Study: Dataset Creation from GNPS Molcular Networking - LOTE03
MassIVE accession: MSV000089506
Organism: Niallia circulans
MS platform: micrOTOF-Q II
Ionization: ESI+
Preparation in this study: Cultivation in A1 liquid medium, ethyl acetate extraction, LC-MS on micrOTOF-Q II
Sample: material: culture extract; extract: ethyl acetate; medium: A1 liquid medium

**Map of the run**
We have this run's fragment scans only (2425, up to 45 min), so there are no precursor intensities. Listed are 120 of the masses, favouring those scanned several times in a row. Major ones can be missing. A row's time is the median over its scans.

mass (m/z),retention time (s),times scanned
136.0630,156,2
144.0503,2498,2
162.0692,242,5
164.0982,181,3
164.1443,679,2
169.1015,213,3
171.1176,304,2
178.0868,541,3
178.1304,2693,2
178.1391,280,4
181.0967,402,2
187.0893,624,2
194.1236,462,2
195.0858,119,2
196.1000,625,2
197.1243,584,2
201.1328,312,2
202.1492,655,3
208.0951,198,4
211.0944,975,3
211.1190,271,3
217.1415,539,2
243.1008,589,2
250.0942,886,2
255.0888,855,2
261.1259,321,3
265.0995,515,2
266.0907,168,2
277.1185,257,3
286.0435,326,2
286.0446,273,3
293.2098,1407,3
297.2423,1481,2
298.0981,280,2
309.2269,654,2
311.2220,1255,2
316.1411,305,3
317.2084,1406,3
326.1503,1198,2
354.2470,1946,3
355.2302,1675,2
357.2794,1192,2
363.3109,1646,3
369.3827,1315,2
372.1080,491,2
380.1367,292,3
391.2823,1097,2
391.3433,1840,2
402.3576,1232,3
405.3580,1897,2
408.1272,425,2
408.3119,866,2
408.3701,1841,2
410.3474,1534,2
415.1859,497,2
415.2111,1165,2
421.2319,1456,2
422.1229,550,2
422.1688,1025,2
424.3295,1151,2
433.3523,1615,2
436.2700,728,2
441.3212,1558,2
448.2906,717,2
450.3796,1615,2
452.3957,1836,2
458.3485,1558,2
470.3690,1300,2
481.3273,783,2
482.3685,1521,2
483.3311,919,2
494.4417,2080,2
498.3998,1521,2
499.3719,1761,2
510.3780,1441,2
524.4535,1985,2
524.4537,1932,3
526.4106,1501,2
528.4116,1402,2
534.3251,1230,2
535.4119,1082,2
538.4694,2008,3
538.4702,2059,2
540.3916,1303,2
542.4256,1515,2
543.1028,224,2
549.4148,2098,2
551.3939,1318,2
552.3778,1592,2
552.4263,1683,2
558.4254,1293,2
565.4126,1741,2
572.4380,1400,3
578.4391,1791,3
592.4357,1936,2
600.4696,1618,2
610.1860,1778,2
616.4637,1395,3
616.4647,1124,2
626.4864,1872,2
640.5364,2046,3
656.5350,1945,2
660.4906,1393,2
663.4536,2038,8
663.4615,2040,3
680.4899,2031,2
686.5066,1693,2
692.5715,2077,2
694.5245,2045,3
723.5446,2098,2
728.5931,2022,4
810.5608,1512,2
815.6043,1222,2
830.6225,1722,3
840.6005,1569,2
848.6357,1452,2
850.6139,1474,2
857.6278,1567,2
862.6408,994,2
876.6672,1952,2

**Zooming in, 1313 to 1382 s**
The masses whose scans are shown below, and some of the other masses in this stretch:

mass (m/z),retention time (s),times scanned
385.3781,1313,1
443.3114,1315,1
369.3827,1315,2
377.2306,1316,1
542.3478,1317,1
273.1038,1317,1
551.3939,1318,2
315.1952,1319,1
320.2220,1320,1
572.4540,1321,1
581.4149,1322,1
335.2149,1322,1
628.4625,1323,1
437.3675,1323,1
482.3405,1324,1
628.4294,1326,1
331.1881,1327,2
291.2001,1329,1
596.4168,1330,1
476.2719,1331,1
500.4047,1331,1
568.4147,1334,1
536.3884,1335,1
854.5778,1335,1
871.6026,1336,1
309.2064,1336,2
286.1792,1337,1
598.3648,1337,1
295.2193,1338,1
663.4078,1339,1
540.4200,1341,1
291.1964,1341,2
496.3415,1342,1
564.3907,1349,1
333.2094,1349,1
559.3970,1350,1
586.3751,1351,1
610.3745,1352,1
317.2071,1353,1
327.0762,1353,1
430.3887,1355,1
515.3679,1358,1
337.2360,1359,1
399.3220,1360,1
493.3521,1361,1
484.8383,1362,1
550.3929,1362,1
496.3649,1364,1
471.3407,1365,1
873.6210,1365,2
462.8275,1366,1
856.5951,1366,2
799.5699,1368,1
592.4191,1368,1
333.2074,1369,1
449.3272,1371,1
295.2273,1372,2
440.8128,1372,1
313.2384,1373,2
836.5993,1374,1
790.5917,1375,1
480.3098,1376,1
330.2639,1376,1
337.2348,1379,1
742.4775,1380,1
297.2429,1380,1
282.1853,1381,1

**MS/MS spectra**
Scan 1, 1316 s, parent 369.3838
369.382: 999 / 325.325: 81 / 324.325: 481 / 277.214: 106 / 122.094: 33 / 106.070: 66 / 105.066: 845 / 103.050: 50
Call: Ion formula probably C23H49N2O+.

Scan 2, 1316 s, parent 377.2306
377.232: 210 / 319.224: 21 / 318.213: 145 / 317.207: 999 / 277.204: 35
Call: Ion formula probably C20H34NaO5+.
Peaks:
m/z 377.232 precursor
m/z 317.207 C18H30NaO3+ (loss of C2H4O2)

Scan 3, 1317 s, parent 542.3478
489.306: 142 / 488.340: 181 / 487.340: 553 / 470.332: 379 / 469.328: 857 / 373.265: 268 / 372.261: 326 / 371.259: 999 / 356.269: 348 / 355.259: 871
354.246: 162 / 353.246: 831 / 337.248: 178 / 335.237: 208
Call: Ion C32H48NO6+, likely [M+NH4]+ of C32H44O6; structure open. This scan alone may not settle the call.
Peaks:
m/z 488.340 C29H46NO5+ (loss of C3H2O)
m/z 487.340 C30H47O5+ (loss of C2HNO)
m/z 469.328 C30H45O4+ (loss of C2H3NO2)
m/z 371.259 C24H35O3+
m/z 353.246 C24H33O2+
m/z 335.237 C24H31O+

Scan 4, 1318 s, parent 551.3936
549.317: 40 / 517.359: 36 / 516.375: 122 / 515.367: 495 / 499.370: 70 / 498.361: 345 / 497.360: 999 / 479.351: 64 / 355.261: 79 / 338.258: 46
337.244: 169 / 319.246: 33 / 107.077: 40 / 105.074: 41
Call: Ion formula probably C32H55O7+.

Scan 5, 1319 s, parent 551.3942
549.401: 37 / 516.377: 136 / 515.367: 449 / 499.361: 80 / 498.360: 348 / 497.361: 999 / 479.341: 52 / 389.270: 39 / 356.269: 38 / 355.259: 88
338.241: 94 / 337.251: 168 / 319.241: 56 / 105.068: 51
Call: Ion C32H55O7+, likely [M+H]+ of C32H54O7; structure open. Class: Steroids and steroid derivatives.
Peaks:
m/z 497.361 C32H49O4+ (loss of 3 H2O)
m/z 479.341 C28H47O6+ (loss of C4H8O)

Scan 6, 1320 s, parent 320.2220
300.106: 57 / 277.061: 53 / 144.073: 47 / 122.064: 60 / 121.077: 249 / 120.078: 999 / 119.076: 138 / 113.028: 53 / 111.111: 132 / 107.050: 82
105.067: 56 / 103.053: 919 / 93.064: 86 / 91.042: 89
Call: Composition C19H30NO3+; not identified further. Much of the strong signal is not assigned to this ion.

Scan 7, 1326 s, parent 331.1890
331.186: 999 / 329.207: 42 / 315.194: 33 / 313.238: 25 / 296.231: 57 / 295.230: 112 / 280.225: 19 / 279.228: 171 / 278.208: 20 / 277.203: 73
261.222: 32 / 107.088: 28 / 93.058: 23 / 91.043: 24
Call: Unknown.

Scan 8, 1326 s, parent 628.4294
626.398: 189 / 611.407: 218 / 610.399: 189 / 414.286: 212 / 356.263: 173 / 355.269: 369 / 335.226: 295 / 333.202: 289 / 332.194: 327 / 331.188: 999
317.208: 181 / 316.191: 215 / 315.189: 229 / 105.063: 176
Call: Unassigned.

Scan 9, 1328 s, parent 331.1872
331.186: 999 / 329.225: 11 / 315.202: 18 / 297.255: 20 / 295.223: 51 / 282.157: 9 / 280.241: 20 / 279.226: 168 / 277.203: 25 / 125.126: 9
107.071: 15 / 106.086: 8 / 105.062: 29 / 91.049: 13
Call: Fragments with one fitting formula: 107.071 C4H11O3+, 106.086 C4H12NO2+.

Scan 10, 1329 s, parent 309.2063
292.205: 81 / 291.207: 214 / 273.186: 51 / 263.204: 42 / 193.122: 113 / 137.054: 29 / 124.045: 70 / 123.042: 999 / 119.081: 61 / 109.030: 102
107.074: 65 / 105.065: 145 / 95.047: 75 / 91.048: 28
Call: Fragments with one fitting formula: 119.081 C4H11N2O2+, 105.065 C3H9N2O2+.

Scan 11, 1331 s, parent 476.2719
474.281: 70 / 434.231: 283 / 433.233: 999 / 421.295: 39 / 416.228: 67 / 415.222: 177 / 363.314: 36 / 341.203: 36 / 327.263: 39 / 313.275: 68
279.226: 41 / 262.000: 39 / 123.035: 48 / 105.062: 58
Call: Ion formula probably C21H44NNaO7P+. This scan alone may not settle the call.
Peaks:
m/z 434.231 C18H38NNaO7P+ (loss of C3H6)
m/z 433.233 C19H39NaO7P+ (loss of C2H5N)
m/z 415.222 C19H37NaO6P+ (loss of C2H7NO)
m/z 313.275 C19H37O3+

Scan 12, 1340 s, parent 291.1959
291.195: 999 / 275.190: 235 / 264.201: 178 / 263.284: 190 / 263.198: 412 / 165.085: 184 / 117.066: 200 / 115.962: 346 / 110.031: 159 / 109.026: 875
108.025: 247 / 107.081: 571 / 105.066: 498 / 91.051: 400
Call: Ion formula probably C18H27O3+. Much of the strong signal is not assigned to this ion.

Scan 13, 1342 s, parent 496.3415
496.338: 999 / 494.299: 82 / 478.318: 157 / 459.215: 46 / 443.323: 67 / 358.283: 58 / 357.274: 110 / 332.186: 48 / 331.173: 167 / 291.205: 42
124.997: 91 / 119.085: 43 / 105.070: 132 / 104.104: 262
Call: Ion formula probably C24H51NO7P+.

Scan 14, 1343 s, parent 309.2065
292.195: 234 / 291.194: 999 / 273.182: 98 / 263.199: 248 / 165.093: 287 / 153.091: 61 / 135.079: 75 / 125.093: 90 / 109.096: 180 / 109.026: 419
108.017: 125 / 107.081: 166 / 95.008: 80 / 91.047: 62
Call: Ion C18H29O4+, likely [M+H]+ of C18H28O4; structure open. Much of the strong signal is not assigned to this ion.

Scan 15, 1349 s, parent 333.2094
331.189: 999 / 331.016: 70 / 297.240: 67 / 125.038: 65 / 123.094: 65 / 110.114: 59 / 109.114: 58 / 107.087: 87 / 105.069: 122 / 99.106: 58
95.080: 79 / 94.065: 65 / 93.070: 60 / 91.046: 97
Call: Fragments with one fitting formula: 94.065 C6H8N+, 93.070 C7H9+.

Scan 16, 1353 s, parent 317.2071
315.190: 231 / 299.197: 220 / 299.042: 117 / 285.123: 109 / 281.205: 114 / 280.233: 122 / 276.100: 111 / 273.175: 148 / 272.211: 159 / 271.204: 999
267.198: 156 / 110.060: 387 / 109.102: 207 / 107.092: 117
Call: Precursor loses H2O to 299.197. Formula candidates: C15H29N2O5+ 0.86. Top candidate: [M+H]+ of C15H28N2O5. If C15H29N2O5+: fragments: 299.197 C15H27N2O4+, 271.204 C14H27N2O3+, 110.060 C6H8NO+, 109.102 C8H13+.

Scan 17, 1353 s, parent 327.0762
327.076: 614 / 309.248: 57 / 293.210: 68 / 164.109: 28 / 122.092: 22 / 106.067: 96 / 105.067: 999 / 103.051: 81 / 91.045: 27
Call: Formula candidates: C12H15N4O5S+ 0.16.

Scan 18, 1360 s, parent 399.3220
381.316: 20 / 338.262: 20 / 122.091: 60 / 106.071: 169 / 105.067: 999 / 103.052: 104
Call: Formula candidates: C22H43N2O4+ 0.41.

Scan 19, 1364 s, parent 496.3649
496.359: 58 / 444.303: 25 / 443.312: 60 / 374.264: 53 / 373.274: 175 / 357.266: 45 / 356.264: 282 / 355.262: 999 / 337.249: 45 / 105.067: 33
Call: Composition C28H50NO6+; not identified further. Much of the strong signal is not assigned to this ion.

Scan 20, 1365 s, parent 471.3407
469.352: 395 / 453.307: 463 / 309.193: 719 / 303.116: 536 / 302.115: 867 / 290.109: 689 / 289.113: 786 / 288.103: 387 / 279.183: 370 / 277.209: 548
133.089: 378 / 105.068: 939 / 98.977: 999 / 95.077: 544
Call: Unknown.

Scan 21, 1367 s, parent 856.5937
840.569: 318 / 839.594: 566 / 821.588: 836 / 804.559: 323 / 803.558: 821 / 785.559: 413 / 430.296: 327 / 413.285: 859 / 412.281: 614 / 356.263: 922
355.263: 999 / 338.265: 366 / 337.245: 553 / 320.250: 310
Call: Ion formula probably C50H82NO10+.
Possible structures for C50H81NO10 [M+H]+ (probability):
10% CC(CCC(=O)OC1CCC2(C)C(C1)CC(O)C1C2CC(O)C2(C)C(C(C)CCC(=O)NCC(=O)O)CCC12)C1CCC2C3C(O)CC4CC(O)CCC4(C)C3CC(O)C12C
6% CC(CCC(=O)NCC(=O)OC1CCC2(C)C(C1)CC(O)C1C2CC(O)C2(C)C(C(C)CCC(=O)O)CCC12)C1CCC2C3C(O)CC4CC(O)CCC4(C)C3CC(O)C12C
5% CC1=CC=CC=CC(C)CC(C)C(=O)C(O)C(O)C(C)=CC(C)C(=O)CC(C(C)CC2CCC(O)CC2)OC(=O)C2CCCCN2C(=O)CC(C)(O)C(C)CCC(C)CC1O
5% COC1C(=O)C(C)CC(C)C=CC=CC=C(C)C(O)CC(C)CCC(C)C(C)(O)CC(=O)N2CCCC2C(=O)OC(C(C)CC2CCC(O)CC2)CC(=O)C(C)C=C(C)C1O
74% other
Peaks:
m/z 840.569 C49H78NO10+ (loss of CH4)
m/z 785.559 C47H77O9+ (loss of C3H5NO)
m/z 430.296 C26H40NO4+
m/z 413.285 C30H37O+
m/z 355.263 C24H35O2+

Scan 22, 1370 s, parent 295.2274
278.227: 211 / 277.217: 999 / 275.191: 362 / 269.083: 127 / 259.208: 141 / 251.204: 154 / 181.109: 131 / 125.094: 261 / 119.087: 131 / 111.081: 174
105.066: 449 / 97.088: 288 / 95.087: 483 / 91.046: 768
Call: Precursor loses H2O to 277.217. Fragments with one fitting formula: 119.087 C9H11+, 111.081 C7H11O+.

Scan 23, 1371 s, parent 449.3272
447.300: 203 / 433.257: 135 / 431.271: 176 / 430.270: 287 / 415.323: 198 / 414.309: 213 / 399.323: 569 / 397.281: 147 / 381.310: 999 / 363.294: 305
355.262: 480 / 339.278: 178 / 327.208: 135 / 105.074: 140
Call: Unassigned.

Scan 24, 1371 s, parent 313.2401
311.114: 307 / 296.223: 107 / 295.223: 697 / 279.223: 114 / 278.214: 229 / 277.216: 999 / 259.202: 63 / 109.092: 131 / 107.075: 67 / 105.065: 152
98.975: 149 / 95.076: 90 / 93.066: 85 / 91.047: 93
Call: Ion formula probably C18H33O4+. This scan alone may not settle the call. Much of the strong signal is not assigned to this ion.

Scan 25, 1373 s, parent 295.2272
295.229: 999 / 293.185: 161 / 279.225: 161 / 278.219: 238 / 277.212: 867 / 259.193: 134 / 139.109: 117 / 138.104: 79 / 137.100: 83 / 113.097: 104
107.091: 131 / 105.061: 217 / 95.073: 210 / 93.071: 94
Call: Ion formula probably C18H31O3+. Much of the strong signal is not assigned to this ion.

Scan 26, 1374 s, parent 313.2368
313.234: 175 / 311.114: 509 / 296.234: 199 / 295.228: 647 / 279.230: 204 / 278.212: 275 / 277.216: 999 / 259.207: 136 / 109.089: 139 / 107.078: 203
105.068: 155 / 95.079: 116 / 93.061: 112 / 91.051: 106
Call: Ion C18H33O4+, likely [M+H]+ of C18H32O4; structure open.

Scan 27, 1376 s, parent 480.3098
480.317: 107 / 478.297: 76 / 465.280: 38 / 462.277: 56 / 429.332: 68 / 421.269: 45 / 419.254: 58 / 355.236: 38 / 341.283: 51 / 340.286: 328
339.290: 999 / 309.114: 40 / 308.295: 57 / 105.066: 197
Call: LPE 18:1, C23H46NO7P, [M+H]+; lysophosphatidylethanolamine by its class-specific fragments.
Peaks:
m/z 421.269 C21H42O6P+ (loss of C2H5NO)
m/z 419.254 C21H40O6P+ (loss of C2H7NO)
m/z 340.286 C20H38NO3+
m/z 339.290 C21H39O3+
m/z 308.295 C20H38NO+

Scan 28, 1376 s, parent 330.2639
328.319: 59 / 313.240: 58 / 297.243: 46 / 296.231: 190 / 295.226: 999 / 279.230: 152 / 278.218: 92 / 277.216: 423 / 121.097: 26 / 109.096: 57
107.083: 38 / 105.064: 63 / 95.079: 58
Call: Comes out with scan 26, and together they fit one molecule, C18H32O4, as [M+H]+ there and [M+NH4]+ here. That would make the ion C18H36NO4+.
Peaks:
m/z 313.240 C18H33O4+ (loss of NH3)
m/z 295.226 C18H31O3+ (loss of H2O + NH3)
m/z 277.216 C18H29O2+ (loss of 2 H2O + NH3)

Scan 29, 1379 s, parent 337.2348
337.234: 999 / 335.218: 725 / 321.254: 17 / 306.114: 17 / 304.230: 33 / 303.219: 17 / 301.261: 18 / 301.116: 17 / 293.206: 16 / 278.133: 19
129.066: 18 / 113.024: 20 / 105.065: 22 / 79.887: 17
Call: Ion formula probably C18H34NaO4+.

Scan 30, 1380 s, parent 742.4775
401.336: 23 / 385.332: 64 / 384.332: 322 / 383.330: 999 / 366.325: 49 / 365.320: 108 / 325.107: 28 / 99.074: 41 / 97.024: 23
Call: Ion C39H68NO12+, likely [M+NH4]+ of C39H64O12; structure open. Class: Steroids and steroid derivatives.
Possible structures for C39H64O12 [M+NH4]+ (probability):
24% 1-Hydroxyvitamin D3 cellobioside, C=C1C(=CC=C2CCCC3(C)C2CCC3C(C)CCCC(C)C)CC(OC2OC(CO)C(OC3OC(CO)C(O)C(O)C3O)C(O)C2O)CC1O
76% other
Peaks:
m/z 385.332 C23H45O4+
m/z 383.330 C27H43O+
m/z 365.320 C27H41+

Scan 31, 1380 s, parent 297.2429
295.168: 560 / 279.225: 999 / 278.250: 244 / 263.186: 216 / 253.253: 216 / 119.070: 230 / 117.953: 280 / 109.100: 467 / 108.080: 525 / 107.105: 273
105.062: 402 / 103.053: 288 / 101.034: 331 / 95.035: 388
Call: Ion formula probably C18H33O3+. Much of the strong signal is not assigned to this ion.

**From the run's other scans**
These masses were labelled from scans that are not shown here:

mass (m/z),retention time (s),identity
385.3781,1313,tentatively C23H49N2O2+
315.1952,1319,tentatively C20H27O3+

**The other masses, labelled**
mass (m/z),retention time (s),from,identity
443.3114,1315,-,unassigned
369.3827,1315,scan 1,tentatively C23H49N2O+
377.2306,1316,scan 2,tentatively C20H34NaO5+
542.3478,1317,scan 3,probably C32H44O6 [M+NH4]+
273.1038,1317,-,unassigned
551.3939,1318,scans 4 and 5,probably C32H54O7 [M+H]+
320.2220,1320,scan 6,probably C19H30NO3+ (the spectrum may be mixed)
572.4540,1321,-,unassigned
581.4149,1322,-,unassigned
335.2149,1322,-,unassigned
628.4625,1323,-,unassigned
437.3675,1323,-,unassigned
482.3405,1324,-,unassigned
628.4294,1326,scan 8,unassigned
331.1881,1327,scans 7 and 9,unassigned
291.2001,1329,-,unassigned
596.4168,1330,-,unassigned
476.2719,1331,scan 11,tentatively C21H44NNaO7P+
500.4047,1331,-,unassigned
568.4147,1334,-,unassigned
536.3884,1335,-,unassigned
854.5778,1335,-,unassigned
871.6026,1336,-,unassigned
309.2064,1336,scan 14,probably C18H28O4 [M+H]+ (the spectrum may be mixed)
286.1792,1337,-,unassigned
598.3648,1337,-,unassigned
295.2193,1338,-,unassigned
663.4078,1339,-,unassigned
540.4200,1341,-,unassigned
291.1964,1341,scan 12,tentatively C18H27O3+ (the spectrum may be mixed)
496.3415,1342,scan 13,tentatively C24H51NO7P+
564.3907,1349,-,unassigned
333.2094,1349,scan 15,unassigned
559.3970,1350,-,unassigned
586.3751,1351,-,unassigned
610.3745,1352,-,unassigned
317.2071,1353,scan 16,unassigned
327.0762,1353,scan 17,unassigned
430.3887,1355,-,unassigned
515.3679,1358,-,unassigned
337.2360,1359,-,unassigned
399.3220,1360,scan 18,unassigned
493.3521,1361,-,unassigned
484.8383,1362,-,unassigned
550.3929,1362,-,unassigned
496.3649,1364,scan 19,probably C28H50NO6+ (the spectrum may be mixed)
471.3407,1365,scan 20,unassigned
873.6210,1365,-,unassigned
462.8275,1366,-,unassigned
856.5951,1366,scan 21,tentatively C50H82NO10+
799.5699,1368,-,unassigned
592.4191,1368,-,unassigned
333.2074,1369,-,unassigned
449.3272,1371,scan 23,unassigned
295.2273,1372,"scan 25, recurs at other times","tentatively C18H31O3+ (the spectrum may be mixed) (perhaps background, or a peak's tail)"
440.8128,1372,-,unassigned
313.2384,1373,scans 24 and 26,probably C18H32O4 [M+H]+
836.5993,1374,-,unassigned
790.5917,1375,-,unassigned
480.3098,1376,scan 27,"LPE 18:1, C23H46NO7P [M+H]+"
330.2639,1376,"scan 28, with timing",probably [M+NH4]+ of the molecule that gives 313.2384 (C18H32O4)
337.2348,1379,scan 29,tentatively C18H34NaO4+
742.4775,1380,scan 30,probably C39H64O12 [M+NH4]+
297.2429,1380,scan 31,tentatively C18H33O3+ (the spectrum may be mixed)
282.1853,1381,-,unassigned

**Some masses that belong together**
- At 1373 s, 2 masses probably come from one molecule, C18H32O4: 313.2384 [M+H]+ and 330.2639 [M+NH4]+.